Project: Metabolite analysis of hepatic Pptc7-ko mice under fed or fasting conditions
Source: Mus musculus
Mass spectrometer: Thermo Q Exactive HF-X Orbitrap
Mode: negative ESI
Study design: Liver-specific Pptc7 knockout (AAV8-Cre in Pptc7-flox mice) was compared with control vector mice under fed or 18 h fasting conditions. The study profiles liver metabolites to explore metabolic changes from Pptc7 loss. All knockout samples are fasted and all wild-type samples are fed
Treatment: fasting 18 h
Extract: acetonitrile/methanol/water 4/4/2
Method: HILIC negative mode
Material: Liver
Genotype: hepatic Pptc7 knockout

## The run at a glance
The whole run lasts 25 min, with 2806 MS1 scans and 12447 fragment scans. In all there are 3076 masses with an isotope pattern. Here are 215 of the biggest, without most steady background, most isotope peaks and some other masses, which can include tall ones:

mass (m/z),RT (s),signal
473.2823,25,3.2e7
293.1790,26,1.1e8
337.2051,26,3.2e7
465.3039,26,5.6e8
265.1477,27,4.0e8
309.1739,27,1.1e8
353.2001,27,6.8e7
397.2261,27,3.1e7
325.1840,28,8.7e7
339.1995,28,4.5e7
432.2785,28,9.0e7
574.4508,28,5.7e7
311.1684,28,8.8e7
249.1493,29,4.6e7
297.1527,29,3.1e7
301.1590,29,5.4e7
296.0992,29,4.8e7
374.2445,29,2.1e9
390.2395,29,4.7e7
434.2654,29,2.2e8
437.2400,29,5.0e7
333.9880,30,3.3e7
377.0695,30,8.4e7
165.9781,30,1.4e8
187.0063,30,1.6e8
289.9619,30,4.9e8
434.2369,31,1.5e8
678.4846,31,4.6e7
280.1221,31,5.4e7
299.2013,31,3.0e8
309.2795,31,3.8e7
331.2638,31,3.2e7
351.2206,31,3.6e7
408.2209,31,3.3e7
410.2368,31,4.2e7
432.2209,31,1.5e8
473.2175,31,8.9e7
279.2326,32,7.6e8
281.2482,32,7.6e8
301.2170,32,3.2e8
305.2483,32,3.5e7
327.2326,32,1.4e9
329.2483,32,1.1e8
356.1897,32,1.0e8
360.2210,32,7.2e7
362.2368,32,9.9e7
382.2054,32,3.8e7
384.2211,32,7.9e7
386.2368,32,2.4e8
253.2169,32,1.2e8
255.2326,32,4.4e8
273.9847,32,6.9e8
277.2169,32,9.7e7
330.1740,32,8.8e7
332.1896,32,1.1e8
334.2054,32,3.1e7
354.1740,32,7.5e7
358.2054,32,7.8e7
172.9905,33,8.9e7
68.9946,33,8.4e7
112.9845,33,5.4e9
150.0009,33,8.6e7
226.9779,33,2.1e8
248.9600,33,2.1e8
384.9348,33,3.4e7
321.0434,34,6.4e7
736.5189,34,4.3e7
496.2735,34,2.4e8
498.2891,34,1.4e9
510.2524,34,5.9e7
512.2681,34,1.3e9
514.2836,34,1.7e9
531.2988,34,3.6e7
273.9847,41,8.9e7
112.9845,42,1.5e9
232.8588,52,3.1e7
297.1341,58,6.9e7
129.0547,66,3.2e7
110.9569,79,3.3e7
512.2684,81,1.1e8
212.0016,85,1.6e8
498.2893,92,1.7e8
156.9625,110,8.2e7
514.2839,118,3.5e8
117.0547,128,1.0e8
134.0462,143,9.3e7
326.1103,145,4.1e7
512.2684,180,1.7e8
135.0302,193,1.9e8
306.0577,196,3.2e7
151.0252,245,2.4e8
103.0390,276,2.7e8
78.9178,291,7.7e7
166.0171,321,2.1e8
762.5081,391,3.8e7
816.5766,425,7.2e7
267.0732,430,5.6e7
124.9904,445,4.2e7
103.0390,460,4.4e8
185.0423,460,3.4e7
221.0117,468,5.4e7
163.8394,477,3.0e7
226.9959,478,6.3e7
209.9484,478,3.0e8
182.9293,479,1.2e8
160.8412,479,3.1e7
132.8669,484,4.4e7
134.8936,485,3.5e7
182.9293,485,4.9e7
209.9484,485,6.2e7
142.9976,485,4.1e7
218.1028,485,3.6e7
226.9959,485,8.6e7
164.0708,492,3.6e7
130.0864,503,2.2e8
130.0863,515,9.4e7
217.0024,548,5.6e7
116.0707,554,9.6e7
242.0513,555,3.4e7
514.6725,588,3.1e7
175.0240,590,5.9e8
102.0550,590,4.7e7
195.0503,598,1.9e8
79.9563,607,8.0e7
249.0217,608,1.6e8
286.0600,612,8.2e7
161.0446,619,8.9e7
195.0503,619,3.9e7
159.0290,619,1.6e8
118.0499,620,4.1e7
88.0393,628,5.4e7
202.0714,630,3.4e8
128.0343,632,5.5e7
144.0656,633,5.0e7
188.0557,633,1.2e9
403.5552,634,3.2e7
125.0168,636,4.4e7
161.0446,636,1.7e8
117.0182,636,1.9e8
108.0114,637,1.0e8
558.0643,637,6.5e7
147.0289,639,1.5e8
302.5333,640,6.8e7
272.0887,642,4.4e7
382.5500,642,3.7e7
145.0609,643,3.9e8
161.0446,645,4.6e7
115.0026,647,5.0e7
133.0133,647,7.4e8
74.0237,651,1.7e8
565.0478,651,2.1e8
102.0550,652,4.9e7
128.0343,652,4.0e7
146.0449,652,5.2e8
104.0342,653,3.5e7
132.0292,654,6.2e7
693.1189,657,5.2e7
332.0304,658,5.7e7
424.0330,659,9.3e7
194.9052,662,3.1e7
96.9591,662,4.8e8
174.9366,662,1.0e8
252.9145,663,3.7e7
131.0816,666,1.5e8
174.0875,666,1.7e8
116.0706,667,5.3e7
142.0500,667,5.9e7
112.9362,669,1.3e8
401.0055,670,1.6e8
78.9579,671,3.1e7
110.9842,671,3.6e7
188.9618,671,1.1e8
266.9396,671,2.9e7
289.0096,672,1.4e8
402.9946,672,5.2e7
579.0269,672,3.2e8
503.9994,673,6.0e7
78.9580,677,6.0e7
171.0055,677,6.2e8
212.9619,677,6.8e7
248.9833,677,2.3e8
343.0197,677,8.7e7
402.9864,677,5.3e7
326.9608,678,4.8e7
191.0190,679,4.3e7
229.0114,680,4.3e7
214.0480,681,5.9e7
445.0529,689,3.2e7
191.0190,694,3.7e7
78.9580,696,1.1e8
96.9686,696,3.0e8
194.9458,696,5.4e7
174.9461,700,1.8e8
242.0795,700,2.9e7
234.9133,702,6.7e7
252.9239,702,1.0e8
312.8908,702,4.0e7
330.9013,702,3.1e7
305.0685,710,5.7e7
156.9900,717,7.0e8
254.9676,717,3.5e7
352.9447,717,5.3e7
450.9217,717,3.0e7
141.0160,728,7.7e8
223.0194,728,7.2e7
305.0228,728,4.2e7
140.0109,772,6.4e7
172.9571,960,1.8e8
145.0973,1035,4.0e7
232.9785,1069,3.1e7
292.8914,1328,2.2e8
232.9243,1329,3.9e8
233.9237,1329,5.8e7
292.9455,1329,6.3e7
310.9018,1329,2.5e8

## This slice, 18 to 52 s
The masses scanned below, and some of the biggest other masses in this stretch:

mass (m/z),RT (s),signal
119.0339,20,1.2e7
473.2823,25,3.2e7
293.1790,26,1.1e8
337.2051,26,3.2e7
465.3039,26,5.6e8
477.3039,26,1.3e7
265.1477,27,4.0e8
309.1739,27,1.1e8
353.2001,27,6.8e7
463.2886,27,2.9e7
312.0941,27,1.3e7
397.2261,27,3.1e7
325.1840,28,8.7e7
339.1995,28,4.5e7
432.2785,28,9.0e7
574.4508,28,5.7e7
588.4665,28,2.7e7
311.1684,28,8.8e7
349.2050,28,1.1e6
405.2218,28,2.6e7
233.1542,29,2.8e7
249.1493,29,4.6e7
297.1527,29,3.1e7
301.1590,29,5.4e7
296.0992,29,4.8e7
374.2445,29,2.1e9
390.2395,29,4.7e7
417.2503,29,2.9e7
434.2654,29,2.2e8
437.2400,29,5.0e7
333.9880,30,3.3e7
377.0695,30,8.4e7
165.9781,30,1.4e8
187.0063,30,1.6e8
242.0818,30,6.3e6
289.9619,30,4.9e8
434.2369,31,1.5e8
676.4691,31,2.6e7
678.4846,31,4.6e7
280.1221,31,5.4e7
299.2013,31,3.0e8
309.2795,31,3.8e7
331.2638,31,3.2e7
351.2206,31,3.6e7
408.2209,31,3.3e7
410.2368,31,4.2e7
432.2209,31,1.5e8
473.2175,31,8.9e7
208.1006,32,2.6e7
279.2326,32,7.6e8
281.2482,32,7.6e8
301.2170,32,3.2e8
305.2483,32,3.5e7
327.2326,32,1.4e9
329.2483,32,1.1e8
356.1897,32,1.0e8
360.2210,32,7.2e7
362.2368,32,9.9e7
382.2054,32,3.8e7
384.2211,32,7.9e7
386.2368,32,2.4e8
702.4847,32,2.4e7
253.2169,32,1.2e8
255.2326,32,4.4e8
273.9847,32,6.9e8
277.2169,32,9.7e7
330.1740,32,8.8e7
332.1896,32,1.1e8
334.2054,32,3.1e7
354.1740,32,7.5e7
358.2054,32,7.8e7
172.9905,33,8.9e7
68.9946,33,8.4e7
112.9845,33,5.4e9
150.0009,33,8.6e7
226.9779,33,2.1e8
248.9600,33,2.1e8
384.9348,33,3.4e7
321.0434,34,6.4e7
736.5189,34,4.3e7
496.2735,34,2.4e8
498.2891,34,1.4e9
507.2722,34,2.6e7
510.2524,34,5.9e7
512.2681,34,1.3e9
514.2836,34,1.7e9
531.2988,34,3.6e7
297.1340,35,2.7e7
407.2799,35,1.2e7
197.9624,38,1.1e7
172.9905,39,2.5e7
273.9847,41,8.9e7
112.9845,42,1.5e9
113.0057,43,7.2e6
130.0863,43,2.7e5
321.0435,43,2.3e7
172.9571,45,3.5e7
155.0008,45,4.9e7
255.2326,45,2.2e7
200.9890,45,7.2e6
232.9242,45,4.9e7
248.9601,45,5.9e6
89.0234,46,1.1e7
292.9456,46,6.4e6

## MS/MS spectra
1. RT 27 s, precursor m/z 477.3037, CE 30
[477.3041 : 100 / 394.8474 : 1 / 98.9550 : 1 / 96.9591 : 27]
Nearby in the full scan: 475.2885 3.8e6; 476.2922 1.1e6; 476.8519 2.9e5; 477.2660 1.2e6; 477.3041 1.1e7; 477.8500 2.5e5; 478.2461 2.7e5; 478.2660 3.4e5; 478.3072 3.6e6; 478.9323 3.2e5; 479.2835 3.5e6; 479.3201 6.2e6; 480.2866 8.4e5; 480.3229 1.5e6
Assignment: C28H45O4S-; most likely C28H46O4S as [M-H]-. No structure assigned. Confidence 0.82. Likely class: Steroids and steroid derivatives.
Chance of each structure for C28H46O4S [M-H]-:
- C=C(CCC(C)C1CCC2C3=CCC4CC(OS(=O)(=O)O)CCC4(C)C3CCC21C)C(C)C (in silico): 10%
- C=CC(C)CCCC(C)C1CCC2C3CC=C4CC(OS(=O)(=O)O)CCC4(C)C3CCC12C: 4%
- other: 86%
Assigned peaks:
- 96.9591 HO4S-
- 477.3041 C28H45O4S- (precursor)

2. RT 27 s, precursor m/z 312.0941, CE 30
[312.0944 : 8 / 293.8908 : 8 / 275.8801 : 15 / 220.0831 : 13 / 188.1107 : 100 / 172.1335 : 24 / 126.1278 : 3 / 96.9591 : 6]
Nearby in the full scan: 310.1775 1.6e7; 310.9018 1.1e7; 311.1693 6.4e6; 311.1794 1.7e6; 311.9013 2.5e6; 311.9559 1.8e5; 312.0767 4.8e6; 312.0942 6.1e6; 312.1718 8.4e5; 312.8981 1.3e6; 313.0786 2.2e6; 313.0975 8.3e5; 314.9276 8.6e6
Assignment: Ion formula probably C11H22NO5S2-. This ion alone may not settle the call. Confidence 0.79. The spectrum may be mixed.
Assigned peaks:
- 96.9591 HO4S-
- 172.1335 C9H18NO2-
- 188.1107 C9H18NOS-
- 220.0831 C9H18NOS2- loss of C2H4O4
- 312.0944 C11H22NO5S2- (precursor)

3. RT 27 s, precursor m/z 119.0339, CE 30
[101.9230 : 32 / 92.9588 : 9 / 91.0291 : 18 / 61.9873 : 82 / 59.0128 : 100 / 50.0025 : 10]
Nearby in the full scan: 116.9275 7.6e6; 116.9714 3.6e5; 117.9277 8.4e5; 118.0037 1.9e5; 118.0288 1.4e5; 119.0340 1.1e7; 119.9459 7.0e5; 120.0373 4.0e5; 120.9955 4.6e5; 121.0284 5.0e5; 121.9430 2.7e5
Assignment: Possibly a dimer of the ion at 59.0128. Neutral losses: C2H4O2 to 59.0128. No confident formula. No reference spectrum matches.

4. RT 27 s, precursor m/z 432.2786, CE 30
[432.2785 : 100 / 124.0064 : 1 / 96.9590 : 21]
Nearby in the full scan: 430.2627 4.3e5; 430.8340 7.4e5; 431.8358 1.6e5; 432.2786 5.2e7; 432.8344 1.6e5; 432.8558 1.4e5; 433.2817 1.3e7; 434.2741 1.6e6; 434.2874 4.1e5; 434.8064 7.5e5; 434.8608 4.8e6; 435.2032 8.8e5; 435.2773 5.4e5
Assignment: Ion formula probably C22H42NO5S-. Confidence 0.77.
Assigned peaks:
- 96.9590 HO4S-
- 432.2785 C22H42NO5S- (precursor)

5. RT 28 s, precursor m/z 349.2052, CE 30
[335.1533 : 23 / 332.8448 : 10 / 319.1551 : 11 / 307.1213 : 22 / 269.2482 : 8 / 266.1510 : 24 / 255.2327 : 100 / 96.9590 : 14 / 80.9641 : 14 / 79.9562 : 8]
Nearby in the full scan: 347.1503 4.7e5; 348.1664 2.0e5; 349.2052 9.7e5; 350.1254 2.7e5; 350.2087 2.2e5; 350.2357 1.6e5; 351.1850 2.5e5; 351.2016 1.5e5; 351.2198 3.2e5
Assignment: Ion formula probably C17H33O5S-. This ion alone may not settle the call.

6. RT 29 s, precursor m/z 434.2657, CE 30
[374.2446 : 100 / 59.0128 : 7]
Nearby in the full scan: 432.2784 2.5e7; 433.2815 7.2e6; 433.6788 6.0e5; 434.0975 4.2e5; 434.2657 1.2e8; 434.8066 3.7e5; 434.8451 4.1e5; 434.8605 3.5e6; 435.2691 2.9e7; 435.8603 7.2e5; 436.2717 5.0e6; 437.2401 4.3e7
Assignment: Ion formula probably C23H36N3O5-.

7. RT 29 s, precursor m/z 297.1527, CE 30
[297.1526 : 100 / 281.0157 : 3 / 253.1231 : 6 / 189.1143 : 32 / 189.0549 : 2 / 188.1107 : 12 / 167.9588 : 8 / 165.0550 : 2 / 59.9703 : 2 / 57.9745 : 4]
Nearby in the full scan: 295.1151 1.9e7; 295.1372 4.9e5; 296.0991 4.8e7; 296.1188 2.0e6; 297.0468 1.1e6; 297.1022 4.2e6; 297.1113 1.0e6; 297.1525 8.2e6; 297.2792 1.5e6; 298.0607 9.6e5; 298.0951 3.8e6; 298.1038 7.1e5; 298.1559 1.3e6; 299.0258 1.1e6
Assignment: Ion formula probably C16H25O3S-. This spectrum alone may not be enough to confirm it.

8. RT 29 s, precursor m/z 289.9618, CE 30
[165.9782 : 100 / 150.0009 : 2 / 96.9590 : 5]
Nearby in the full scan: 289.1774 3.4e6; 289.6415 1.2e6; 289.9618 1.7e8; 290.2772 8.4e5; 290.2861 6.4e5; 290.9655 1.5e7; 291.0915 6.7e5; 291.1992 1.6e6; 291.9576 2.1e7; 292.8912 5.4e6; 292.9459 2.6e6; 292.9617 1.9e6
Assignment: C9H8NO4S3-; most likely C9H9NO4S3 as [M-H]-. No structure assigned. Confidence 0.87. Likely class: Benzothiazoles.
Chance of each structure for C9H9NO4S3 [M-H]-:
- O=S(=O)(O)OCCSc1nc2ccccc2s1 (in silico): 21%
- other: 79%
Assigned peaks:
- 96.9590 HO4S-
- 165.9782 C7H4NS2-

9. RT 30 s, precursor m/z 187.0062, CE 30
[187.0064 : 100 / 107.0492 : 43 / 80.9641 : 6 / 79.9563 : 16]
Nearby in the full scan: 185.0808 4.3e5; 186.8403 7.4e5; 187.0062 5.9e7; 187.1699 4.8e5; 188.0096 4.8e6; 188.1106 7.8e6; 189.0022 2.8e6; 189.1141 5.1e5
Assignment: [M-H]- of C7H8O4S, probably p-Cresol sulfate, Cc1ccc(OS(=O)(=O)O)cc1. Confidence 0.74. Likely class: Organic sulfuric acids and derivatives.
Chance of each structure for C7H8O4S [M-H]-:
- p-Cresol sulfate, Cc1ccc(OS(=O)(=O)O)cc1: 74%
- o-cresol sulfate, Cc1ccccc1OS(=O)(=O)O: 5%
- other: 21%
Assigned peaks:
- 80.9641 HO3S-
- 107.0492 C7H7O- from *Oc1ccc(C)cc1
- 187.0064 C7H7O4S- (precursor)

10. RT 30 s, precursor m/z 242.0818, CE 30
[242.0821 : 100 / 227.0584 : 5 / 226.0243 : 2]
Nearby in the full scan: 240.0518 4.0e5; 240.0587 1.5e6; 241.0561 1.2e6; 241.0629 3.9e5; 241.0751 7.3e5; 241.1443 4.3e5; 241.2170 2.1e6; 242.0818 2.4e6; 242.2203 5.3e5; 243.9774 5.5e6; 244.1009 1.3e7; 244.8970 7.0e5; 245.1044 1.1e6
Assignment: C14H12NO3-; most likely C14H13NO3 as [M-H]-. No structure assigned. This scan alone may not settle the call. Confidence 0.82.
Assigned peaks:
- 227.0584 C13H9NO3-•
- 242.0821 C14H12NO3- (precursor)

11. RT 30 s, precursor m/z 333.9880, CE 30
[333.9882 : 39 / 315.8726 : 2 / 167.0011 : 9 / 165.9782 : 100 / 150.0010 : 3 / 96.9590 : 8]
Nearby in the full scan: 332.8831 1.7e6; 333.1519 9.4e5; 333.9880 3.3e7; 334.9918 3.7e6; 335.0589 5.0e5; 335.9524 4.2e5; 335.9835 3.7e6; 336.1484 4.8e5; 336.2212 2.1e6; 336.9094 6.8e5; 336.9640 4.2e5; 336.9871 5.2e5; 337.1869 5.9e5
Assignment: C11H12NO5S3-; most likely C11H13NO5S3 as [M-H]-. No structure assigned. Confidence 0.97.
Chance of each structure for C11H13NO5S3 [M-H]-:
- O=S(=O)(O)OCCOCCSc1nc2ccccc2s1 (in silico): 11%
- other: 89%
Assigned peaks:
- 96.9590 HO4S-
- 165.9782 C7H4NS2-
- 167.0011 C4H7O5S-
- 333.9882 C11H12NO5S3- (precursor)

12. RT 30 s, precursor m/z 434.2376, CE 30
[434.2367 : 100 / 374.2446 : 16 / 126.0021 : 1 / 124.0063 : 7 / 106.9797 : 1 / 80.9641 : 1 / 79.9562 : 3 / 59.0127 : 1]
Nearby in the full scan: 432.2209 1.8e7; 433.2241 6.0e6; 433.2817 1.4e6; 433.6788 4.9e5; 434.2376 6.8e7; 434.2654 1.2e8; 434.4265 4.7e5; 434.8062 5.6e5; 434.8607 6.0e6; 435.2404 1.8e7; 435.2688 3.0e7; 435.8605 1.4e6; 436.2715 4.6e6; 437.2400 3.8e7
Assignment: Candidate ion formulas, none certain: C24H36NO4S-, score 0.18. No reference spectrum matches. The spectrum may be mixed.

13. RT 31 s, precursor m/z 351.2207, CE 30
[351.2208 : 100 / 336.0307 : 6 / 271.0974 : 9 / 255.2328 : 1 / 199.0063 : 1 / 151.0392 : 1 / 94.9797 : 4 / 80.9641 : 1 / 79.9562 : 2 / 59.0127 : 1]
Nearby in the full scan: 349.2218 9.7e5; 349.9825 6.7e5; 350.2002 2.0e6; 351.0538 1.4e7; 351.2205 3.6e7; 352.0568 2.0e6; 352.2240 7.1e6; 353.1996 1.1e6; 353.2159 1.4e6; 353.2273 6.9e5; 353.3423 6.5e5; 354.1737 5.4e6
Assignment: Ion formula probably C17H35O5S-. This ion alone may not settle the call.

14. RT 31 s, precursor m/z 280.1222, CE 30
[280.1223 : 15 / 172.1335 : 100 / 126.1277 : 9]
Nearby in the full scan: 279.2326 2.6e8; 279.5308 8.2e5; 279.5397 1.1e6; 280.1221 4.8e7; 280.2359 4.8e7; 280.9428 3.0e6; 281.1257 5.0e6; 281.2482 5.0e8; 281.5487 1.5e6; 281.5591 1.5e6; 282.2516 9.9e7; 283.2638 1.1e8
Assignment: Ion formula probably C11H22NO5S-. Confidence 0.56.
Assigned peaks:
- 126.1277 C8H16N-
- 172.1335 C9H18NO2-
- 280.1223 C11H22NO5S- (precursor)

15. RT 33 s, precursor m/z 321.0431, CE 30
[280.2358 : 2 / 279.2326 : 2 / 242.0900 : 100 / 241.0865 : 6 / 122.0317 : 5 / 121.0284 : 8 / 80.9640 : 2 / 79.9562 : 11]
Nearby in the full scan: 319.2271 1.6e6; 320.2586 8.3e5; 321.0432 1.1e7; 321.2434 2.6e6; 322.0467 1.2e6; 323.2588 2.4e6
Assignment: C15H13O6S-; most likely C15H14O6S as [M-H]-. No structure assigned. Some main peaks are unassigned, so the spectrum may be mixed.

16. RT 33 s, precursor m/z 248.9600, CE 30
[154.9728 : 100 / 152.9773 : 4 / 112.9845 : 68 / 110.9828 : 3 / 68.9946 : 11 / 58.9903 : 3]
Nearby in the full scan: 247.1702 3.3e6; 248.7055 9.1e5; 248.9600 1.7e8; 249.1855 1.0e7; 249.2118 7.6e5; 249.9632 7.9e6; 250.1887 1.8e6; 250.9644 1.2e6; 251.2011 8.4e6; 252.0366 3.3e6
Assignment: Likely inorganic or metal-containing ion. Confidence 0.80.

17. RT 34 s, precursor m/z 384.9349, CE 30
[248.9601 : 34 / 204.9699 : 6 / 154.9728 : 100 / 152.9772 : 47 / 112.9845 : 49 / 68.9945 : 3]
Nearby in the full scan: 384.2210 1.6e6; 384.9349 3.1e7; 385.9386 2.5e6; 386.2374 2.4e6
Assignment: Likely inorganic or metal-containing ion. Confidence 0.80.

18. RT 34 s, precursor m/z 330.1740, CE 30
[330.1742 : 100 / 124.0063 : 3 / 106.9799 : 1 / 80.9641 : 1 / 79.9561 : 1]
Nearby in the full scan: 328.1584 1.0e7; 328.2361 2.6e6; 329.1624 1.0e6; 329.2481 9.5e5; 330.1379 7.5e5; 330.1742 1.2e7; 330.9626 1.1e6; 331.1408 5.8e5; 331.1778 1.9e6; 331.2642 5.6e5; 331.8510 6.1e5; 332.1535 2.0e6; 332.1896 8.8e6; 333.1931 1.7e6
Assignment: Tentatively the lipid FA 14:2 amide of taurine (C16H29NO4S, [M-H]-). Confidence 0.71.
Assigned peaks:
- 80.9641 HO3S-
- 106.9799 C2H3O3S-
- 124.0063 C2H6NO3S-
- 330.1742 C16H28NO4S- (precursor)

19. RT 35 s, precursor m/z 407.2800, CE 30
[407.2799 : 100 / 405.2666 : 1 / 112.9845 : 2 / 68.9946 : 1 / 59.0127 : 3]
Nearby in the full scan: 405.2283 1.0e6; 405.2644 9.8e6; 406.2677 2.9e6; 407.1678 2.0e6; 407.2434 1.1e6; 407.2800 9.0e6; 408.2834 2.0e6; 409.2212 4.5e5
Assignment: Ion formula C24H39O5-; adduct and structure open.

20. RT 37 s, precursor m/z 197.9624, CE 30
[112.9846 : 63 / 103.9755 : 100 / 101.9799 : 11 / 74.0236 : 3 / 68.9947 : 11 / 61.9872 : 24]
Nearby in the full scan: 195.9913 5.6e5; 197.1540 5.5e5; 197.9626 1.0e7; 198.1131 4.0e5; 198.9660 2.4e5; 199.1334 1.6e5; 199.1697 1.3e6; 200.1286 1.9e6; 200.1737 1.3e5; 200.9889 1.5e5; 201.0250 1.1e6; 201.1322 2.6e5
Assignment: Likely inorganic or metal-containing ion. Confidence 0.80.

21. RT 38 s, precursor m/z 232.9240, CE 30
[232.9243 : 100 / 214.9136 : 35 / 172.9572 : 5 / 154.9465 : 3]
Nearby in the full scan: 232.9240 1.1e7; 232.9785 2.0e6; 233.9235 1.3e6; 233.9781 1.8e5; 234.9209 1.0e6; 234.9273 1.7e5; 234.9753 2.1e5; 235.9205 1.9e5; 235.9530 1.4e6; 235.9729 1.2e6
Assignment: Likely inorganic or metal-containing ion. Confidence 0.80.

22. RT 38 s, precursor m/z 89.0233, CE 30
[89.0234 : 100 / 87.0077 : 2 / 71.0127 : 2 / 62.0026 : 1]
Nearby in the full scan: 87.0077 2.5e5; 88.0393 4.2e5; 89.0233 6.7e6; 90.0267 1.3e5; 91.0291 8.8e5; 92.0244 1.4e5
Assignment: C3H5O3-; most likely C3H6O3 as [M-H]-. No structure assigned.

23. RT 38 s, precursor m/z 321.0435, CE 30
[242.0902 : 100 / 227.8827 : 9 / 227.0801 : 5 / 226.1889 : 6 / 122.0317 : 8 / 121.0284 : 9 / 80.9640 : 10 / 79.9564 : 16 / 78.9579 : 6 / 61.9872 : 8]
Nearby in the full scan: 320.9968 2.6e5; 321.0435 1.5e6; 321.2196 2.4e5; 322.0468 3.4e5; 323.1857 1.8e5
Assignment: Ion formula C15H13O6S-; adduct and structure open. This scan alone may not settle the call. Some main peaks are unassigned, so the spectrum may be mixed.

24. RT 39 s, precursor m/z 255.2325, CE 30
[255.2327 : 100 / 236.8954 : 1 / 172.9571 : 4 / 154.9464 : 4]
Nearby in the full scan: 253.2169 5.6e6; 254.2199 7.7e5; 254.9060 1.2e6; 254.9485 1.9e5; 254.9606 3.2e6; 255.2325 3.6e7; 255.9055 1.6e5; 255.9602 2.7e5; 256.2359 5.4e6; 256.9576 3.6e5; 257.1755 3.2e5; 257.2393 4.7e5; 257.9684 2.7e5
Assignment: Ion formula C16H31O2-; adduct and structure open.

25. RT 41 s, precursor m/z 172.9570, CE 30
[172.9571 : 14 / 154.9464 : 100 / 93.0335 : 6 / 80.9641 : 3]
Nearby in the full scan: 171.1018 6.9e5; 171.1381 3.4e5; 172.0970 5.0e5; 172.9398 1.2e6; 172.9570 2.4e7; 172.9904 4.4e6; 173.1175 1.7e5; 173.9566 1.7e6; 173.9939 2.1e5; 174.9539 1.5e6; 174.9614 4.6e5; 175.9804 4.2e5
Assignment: Likely inorganic or metal-containing ion. Confidence 0.80.

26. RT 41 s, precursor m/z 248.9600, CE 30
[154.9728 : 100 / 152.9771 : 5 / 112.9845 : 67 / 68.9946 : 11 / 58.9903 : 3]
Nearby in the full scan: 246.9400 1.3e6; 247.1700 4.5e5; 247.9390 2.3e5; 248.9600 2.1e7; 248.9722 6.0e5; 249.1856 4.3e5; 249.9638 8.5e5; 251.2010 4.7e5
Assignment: Likely inorganic or metal-containing ion. Confidence 0.80.

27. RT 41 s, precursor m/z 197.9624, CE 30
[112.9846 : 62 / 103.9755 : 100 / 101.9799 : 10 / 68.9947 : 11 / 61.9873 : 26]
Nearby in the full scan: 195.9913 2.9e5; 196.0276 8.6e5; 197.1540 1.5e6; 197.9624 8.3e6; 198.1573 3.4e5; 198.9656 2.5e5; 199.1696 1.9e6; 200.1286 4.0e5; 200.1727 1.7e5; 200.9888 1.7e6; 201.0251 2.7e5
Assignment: Likely inorganic or metal-containing ion. Confidence 0.80.

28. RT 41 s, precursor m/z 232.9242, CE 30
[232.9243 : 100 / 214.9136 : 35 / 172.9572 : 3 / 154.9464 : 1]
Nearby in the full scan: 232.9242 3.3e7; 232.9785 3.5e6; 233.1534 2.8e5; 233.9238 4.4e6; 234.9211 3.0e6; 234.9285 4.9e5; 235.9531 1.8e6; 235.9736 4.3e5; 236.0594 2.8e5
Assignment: Likely inorganic or metal-containing ion. Confidence 0.80.

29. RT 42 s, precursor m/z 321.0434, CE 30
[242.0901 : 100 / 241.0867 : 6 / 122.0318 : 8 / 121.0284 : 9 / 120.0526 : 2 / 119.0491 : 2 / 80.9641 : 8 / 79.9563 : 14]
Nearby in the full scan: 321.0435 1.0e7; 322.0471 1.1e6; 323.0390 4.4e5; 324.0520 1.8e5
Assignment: C15H13O6S-; most likely C15H14O6S as [M-H]-. No structure assigned. Some main peaks are unassigned, so the spectrum may be mixed.

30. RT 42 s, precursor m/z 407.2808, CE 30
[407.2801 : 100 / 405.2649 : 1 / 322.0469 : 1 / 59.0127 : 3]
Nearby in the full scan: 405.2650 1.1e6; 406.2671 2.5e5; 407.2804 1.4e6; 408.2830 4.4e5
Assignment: Ion formula probably C24H39O5-. Confidence 0.87.
Assigned peaks:
- 59.0127 C2H3O2-
- 407.2801 C24H39O5- (precursor)

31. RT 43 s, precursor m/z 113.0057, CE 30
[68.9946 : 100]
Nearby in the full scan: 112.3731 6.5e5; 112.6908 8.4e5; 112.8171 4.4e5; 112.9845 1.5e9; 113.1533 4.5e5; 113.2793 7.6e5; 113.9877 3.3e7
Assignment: Likely multiply charged ion. This ion alone may not settle the call. Confidence 0.90. The spectrum may be mixed.

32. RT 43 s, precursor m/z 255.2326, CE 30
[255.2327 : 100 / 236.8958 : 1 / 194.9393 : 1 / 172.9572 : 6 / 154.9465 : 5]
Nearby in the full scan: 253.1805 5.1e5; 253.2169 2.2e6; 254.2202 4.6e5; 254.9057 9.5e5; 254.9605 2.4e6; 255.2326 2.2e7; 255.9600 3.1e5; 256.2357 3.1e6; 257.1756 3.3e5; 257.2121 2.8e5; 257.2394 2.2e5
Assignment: C16H31O2-; most likely C16H32O2 as [M-H]-. No structure assigned.

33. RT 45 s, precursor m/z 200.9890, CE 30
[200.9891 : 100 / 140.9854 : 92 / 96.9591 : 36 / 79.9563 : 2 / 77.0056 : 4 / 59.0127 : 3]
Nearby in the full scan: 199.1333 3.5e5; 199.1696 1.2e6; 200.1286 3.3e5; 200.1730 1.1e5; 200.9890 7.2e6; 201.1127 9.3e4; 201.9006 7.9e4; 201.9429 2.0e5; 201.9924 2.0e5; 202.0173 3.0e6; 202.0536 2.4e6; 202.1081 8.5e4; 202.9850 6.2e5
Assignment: Likely inorganic or metal-containing ion. Confidence 0.80.

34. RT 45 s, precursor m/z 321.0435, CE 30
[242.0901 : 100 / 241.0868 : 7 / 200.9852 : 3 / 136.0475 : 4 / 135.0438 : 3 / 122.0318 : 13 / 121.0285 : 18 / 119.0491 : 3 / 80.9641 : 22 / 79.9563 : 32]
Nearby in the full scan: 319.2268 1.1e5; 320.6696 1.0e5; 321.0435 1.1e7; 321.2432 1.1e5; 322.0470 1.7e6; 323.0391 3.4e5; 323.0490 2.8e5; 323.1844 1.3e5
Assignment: C15H13O6S-; most likely C15H14O6S as [M-H]-. No structure assigned. Some main peaks are unassigned, so the spectrum may be mixed.

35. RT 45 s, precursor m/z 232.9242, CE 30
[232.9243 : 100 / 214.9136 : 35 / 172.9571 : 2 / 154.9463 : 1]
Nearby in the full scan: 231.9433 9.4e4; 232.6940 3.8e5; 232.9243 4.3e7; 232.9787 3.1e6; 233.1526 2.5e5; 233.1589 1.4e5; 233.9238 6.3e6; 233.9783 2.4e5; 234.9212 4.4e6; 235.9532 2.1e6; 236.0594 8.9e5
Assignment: Likely inorganic or metal-containing ion. Confidence 0.80.

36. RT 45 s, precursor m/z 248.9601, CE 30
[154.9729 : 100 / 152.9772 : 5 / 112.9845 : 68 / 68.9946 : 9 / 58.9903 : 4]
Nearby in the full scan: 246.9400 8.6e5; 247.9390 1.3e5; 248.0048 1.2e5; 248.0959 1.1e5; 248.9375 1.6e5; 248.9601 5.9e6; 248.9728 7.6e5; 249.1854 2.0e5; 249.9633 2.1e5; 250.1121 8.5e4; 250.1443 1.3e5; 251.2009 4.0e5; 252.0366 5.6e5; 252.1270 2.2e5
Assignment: Likely inorganic or metal-containing ion. Confidence 0.80.

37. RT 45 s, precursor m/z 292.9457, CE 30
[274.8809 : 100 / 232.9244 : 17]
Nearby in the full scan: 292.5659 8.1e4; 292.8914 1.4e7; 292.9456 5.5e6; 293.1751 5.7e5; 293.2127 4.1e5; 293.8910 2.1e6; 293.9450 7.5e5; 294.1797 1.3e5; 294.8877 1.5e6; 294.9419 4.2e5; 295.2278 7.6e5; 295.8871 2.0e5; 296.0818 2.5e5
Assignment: Likely inorganic or metal-containing ion. Confidence 0.80. The spectrum may be mixed.

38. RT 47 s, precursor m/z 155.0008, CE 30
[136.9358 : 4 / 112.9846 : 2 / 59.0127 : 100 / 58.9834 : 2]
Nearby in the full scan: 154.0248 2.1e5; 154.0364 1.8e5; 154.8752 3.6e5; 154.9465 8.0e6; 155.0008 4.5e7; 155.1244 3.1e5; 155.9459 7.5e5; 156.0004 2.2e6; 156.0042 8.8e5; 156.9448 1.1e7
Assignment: Candidate ion formulas, none certain: C3H7O5S-, score 0.64. If right, neutral C3H8O5S, [M-H]-. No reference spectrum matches.

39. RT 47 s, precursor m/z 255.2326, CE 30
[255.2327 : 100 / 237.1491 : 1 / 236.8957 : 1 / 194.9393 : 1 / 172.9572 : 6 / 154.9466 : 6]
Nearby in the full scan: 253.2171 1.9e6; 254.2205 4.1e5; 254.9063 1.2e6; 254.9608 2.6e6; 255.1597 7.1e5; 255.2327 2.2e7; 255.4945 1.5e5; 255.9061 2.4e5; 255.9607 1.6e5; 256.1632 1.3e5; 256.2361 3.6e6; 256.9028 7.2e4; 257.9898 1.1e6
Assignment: C16H31O2-; most likely C16H32O2 as [M-H]-. No structure assigned.

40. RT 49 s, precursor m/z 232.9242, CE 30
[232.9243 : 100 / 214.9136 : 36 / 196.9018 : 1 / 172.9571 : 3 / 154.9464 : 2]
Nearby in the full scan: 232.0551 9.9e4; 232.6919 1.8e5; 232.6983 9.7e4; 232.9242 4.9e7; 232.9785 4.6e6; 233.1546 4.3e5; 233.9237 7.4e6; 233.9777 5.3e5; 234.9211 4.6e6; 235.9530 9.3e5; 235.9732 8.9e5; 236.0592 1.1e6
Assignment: Likely inorganic or metal-containing ion. Confidence 0.80.

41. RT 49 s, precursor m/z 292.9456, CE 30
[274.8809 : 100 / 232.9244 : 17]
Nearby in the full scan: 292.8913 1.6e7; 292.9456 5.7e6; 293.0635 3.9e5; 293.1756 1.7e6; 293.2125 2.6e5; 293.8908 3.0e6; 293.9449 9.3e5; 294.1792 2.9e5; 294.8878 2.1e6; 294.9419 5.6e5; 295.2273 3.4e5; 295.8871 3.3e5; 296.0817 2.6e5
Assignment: Likely inorganic or metal-containing ion. Confidence 0.80. The spectrum may be mixed.

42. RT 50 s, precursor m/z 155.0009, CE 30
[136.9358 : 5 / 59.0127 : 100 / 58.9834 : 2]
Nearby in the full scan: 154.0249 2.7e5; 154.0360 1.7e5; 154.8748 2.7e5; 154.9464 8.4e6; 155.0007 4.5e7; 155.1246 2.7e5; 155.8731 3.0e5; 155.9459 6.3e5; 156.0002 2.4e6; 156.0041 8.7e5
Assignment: Candidate ion formulas, none certain: C3H7O5S-, score 0.58. If right, neutral C3H8O5S, [M-H]-. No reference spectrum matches.

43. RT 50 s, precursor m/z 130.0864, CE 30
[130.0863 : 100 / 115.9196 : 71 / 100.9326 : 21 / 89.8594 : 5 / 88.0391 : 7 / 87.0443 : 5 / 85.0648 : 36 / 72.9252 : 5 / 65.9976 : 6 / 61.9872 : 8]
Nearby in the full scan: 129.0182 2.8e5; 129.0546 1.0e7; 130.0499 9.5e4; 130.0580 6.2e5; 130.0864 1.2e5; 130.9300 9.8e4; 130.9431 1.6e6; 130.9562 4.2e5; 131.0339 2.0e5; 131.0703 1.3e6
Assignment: Ion formula probably C6H12NO2-. The spectrum may be mixed.

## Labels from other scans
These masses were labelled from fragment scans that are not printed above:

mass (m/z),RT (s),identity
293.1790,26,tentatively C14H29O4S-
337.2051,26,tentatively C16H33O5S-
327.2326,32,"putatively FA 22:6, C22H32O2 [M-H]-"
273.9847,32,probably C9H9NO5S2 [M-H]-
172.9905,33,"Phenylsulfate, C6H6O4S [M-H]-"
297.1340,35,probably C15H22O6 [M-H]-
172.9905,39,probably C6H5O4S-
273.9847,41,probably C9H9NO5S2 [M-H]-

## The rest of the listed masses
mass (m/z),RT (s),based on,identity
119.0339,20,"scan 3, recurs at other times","unknown (perhaps background, or a peak's tail)"
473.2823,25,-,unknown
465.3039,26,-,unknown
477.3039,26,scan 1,probably C28H46O4S [M-H]-
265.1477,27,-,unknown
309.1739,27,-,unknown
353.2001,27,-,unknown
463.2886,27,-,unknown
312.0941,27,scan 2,tentatively C11H22NO5S2- (the spectrum may be mixed)
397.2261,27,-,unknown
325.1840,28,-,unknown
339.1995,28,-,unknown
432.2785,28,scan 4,tentatively C22H42NO5S-
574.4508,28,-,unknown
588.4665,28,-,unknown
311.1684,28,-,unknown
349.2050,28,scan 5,tentatively C17H33O5S-
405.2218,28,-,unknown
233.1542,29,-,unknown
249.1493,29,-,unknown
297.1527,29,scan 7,tentatively C16H25O3S-
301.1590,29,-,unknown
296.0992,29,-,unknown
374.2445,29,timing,probably [M-H]- of the molecule that gives 434.2654 (tentatively C21H33N3O3)
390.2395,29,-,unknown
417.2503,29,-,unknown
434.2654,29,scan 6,"tentatively C23H36N3O5-, which with 374.2445 and 437.2400 fits [M+CH3COO]- of C21H33N3O3"
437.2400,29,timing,probably [M+NO3]- of the molecule that gives 434.2654 (tentatively C21H33N3O3)
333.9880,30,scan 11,probably C11H13NO5S3 [M-H]-
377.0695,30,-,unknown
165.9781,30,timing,probably an in-source fragment of the molecule that gives 289.9619 (C9H9NO4S3)
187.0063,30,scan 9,"likely p-Cresol sulfate, C7H8O4S [M-H]-"
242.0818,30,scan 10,probably C14H13NO3 [M-H]-
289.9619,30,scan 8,probably C9H9NO4S3 [M-H]-
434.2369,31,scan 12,unknown
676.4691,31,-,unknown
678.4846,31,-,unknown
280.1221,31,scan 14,tentatively C11H22NO5S-
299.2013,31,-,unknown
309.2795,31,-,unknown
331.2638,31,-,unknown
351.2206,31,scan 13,tentatively C17H35O5S-
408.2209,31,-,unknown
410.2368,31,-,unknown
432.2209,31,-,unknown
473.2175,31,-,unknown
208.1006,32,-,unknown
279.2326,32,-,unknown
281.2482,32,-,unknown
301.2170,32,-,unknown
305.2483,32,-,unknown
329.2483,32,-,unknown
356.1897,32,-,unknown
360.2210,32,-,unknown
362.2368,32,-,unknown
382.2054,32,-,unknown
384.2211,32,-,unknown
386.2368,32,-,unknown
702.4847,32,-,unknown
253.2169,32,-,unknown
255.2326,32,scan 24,probably C16H31O2-
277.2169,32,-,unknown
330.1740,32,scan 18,"tentatively FA 14:2 amide of taurine, C16H29NO4S [M-H]-"
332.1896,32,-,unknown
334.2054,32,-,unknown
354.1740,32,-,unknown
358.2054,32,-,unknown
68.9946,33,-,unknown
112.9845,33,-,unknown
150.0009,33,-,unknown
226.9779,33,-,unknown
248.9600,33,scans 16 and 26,probably an inorganic or metal-containing ion
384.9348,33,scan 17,probably an inorganic or metal-containing ion
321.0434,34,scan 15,probably C15H14O6S [M-H]- (the spectrum may be mixed)
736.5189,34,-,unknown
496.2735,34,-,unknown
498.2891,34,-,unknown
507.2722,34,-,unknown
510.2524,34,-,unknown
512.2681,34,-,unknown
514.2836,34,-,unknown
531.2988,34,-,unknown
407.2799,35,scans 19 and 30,probably C24H39O5-
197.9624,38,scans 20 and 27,probably an inorganic or metal-containing ion
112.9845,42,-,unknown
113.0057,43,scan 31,probably a multiply charged ion
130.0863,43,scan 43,tentatively C6H12NO2- (the spectrum may be mixed)
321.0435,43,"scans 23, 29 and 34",probably C15H14O6S [M-H]- (the spectrum may be mixed)
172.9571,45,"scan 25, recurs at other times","probably an inorganic or metal-containing ion (perhaps background, or a peak's tail)"
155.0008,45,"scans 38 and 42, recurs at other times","unknown (perhaps background, or a peak's tail)"
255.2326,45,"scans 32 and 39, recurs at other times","probably C16H32O2 [M-H]- (perhaps background, or a peak's tail)"
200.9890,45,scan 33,probably an inorganic or metal-containing ion
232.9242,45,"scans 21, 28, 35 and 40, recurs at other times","probably an inorganic or metal-containing ion (perhaps background, or a peak's tail)"
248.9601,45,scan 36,probably an inorganic or metal-containing ion
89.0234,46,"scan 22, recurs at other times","probably C3H6O3 [M-H]- (perhaps background, or a peak's tail)"
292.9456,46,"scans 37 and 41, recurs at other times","probably an inorganic or metal-containing ion (perhaps background, or a peak's tail)"

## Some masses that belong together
- At 29 s, 3 masses probably come from one molecule, C21H33N3O3: 434.2654 [M+CH3COO]-, 374.2445 [M-H]- and 437.2400 [M+NO3]-.
- At 30 s, 2 masses probably come from one molecule, C9H9NO4S3: 289.9619 [M-H]- and 165.9781 fragment.